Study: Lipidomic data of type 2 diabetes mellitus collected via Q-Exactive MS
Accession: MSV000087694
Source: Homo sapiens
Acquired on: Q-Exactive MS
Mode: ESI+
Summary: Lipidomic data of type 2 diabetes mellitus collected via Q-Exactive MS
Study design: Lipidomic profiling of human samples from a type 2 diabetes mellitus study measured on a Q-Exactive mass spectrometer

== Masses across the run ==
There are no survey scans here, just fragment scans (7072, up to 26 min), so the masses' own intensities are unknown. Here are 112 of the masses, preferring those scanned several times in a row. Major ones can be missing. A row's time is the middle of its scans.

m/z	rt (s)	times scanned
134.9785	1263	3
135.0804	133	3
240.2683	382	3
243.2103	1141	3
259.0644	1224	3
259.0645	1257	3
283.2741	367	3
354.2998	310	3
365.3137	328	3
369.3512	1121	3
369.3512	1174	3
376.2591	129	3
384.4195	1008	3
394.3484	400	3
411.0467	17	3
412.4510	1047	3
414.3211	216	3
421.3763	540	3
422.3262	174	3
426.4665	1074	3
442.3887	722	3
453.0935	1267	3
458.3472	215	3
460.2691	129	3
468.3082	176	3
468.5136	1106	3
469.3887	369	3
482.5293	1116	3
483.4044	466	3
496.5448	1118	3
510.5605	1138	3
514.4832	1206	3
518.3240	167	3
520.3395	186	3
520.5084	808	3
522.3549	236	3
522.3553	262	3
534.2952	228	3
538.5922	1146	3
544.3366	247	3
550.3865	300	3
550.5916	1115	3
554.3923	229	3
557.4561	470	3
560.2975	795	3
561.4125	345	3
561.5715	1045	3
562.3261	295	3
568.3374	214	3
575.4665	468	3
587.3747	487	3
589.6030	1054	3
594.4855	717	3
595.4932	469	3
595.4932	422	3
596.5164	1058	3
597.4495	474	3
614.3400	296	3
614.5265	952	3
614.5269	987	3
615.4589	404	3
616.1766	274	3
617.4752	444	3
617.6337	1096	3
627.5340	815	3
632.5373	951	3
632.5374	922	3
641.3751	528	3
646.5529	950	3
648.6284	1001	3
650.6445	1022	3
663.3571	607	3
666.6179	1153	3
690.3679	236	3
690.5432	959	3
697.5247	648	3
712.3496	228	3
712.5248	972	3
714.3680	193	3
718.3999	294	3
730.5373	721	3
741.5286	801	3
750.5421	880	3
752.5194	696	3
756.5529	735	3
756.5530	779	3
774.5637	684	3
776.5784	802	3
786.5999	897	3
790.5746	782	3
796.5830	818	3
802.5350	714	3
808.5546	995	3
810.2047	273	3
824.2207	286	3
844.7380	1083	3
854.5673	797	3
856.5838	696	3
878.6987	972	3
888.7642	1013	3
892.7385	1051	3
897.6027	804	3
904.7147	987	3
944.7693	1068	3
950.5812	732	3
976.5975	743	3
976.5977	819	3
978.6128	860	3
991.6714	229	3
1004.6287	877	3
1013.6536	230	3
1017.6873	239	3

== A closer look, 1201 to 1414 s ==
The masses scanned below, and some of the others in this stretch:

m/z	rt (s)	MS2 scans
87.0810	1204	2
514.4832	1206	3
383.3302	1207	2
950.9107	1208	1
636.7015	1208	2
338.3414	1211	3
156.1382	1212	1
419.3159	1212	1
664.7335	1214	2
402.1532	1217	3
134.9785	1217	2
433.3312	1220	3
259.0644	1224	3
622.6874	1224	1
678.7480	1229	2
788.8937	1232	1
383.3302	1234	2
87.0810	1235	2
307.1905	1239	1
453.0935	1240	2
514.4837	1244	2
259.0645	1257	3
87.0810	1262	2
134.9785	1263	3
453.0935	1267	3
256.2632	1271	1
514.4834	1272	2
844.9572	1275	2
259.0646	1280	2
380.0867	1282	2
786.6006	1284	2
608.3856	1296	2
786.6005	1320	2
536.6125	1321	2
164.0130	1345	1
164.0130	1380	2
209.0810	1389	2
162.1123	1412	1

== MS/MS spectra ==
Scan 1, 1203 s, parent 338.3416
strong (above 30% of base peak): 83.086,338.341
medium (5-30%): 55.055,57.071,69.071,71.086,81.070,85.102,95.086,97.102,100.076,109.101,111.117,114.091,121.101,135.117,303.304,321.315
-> C22H44NO+; most likely C22H43NO as [M+H]+. No structure assigned. Estimated probability 0.95. Class: Fatty Acyls.
Annotated peaks: 338.341 precursor; 321.315 C22H41O+ (NH3 lost); 135.117 C10H15+; 121.101 C9H13+; 114.091 C6H12NO+; 111.117 C8H15+; 109.101 C8H13+; 100.076 C5H10NO+; 97.102 C7H13+; 95.086 C7H11+; 85.102 C6H13+; 83.086 C6H11+; 81.070 C6H9+; 71.086 C5H11+; 69.071 C5H9+; 57.071 C4H9+; 55.055 C4H7+

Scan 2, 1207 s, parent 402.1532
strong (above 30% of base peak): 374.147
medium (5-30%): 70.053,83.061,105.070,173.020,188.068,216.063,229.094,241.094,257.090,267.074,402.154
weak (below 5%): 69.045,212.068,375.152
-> Fragments with one fitting formula: 105.070 C8H9+, 83.061 C4H7N2+.

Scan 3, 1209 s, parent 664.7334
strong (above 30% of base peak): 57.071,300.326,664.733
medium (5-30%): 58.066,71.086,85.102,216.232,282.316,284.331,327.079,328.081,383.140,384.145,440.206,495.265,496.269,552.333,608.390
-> Fragments with one fitting formula: 85.102 C6H13+, 71.086 C5H11+.

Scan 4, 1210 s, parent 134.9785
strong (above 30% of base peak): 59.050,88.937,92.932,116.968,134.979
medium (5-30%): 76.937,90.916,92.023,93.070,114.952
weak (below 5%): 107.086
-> Likely inorganic or metal-containing ion. Estimated probability 0.80.

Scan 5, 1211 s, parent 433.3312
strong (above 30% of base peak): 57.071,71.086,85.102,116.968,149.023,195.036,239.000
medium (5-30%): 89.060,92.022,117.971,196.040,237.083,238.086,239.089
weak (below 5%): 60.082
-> C27H45O4+; most likely C27H44O4 as [M+H]+. No structure assigned. Estimated probability 0.93.
Ranked candidates for C27H44O4 [M+H]+: 2-O-decyl 1-O-nonyl benzene-1,2-dicarboxylate, CCCCCCCCCCOC(=O)c1ccccc1C(=O)OCCCCCCCCC (0.11); CC(C)CCCCCCCOC(=O)c1ccccc1C(=O)OCCCCCCC(C)C (0.05); 1-O-decyl 2-O-(7-methyloctyl) benzene-1,2-dicarboxylate, CCCCCCCCCCOC(=O)c1ccccc1C(=O)OCCCCCCC(C)C (0.04); something else (0.80)
Annotated peaks: 149.023 C8H5O3+; 85.102 C6H13+; 71.086 C5H11+; 57.071 C4H9+

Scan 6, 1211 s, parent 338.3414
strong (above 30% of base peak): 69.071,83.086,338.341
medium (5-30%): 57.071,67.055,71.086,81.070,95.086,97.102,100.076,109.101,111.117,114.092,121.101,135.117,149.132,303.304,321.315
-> C22H44NO+; most likely C22H43NO as [M+H]+. No structure assigned. Estimated probability 0.94. Class: Fatty Acyls.
Annotated peaks: 338.341 precursor; 149.132 C11H17+; 135.117 C10H15+; 121.101 C9H13+; 114.092 C6H12NO+; 111.117 C8H15+; 109.101 C8H13+; 100.076 C5H10NO+; 97.102 C7H13+; 95.086 C7H11+; 83.086 C6H11+; 81.070 C6H9+; 71.086 C5H11+; 69.071 C5H9+; 67.055 C5H7+; 57.071 C4H9+

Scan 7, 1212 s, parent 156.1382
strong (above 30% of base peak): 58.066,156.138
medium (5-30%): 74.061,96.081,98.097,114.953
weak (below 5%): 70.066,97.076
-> Tentatively Triacetonamine, CC1(C)CC(=O)CC(C)(C)N1 (C9H17NO, [M+H]+). Estimated probability 0.65.
Ranked candidates for C9H17NO [M+H]+: Triacetonamine, CC1(C)CC(=O)CC(C)(C)N1 (0.65); something else (0.35)
Annotated peaks: 156.138 precursor; 98.097 C6H12N+ (C3H6O lost); 96.081 C6H10N+ (C3H8O lost); 74.061 C3H8NO+ (C6H10 lost); 70.066 C4H8N+ (C5H10O lost); 58.066 C3H8N+ (C6H10O lost)

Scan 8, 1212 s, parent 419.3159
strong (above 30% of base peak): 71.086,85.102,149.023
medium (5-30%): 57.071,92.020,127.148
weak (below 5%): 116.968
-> C26H43O4+; most likely C26H42O4 as [M+H]+. No structure assigned. Estimated probability 0.97. Class: Benzene and substituted derivatives.
Annotated peaks: 149.023 C8H5O3+; 127.148 C9H19+; 85.102 C6H13+; 71.086 C5H11+; 57.071 C4H9+

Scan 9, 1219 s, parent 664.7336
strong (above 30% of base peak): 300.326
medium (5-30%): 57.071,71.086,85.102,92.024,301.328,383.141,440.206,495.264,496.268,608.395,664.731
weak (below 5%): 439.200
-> Fragments with one fitting formula: 92.024 C4H2N3+, 85.102 C6H13+, 71.086 C5H11+.

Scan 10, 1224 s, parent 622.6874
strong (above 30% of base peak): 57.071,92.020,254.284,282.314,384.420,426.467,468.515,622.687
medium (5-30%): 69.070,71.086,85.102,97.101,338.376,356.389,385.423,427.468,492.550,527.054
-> Fragments with one fitting formula: 97.101 C7H13+, 85.102 C6H13+, 71.086 C5H11+, 69.070 C5H9+.

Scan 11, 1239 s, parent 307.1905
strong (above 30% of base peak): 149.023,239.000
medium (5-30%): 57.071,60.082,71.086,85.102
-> Fragments with one fitting formula: 85.102 C6H13+, 71.086 C5H11+.

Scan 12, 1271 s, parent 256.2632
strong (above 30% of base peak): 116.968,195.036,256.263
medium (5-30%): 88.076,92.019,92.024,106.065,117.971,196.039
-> Fragments with one fitting formula: 88.076 C4H10NO+.

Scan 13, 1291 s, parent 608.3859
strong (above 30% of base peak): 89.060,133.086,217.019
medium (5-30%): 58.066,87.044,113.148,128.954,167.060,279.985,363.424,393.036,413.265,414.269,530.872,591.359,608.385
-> [M+NH4]+ of C26H54O14; probably HO-PEG13-OH, OCCOCCOCCOCCOCCOCCOCCOCCOCCOCCOCCOCCOCCO or a near isomer. Estimated probability 0.84. Class: Organooxygen compounds.
Ranked candidates for C26H54O14 [M+NH4]+: HO-PEG13-OH, OCCOCCOCCOCCOCCOCCOCCOCCOCCOCCOCCOCCOCCO (0.36); something else (0.64)
Annotated peaks: 608.385 precursor; 591.359 C26H55O14+ (NH3 lost); 133.086 C6H13O3+; 89.060 C4H9O2+; 87.044 C4H7O2+

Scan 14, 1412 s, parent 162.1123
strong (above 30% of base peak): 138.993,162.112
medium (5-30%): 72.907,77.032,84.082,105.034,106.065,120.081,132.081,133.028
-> Fragments with one fitting formula: 84.082 C5H10N+.

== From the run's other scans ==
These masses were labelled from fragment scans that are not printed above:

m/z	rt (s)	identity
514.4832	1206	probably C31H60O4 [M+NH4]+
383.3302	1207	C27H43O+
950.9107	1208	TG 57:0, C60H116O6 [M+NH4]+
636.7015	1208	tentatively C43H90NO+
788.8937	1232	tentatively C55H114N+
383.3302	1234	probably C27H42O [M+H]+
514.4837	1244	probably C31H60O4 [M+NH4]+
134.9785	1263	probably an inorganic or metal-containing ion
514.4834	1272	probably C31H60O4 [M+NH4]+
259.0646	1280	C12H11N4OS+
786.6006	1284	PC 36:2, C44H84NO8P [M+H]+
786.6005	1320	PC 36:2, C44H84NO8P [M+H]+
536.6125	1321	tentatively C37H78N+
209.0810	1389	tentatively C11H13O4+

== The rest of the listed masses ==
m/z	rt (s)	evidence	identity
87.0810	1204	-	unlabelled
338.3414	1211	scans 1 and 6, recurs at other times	probably C22H43NO [M+H]+ (perhaps background, or a peak's tail)
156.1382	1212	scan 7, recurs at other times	tentatively Triacetonamine, C9H17NO [M+H]+, usually a lab contaminant (perhaps background, or a peak's tail)
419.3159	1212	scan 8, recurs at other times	probably C26H42O4 [M+H]+ (perhaps background, or a peak's tail)
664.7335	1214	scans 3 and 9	unlabelled
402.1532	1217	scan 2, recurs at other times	unlabelled (perhaps background, or a peak's tail)
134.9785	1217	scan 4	probably an inorganic or metal-containing ion
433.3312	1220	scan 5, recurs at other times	probably C27H44O4 [M+H]+ (perhaps background, or a peak's tail)
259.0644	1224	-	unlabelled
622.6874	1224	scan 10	unlabelled
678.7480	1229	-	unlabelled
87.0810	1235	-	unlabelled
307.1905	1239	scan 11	unlabelled
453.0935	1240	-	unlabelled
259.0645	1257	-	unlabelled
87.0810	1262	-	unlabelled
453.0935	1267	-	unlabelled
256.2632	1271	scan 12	unlabelled
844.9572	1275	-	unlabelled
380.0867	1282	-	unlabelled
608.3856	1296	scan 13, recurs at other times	likely HO-PEG13-OH or an isomer, C26H54O14 [M+NH4]+, usually a lab contaminant (perhaps background, or a peak's tail)
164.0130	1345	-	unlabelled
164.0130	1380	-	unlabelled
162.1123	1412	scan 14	unlabelled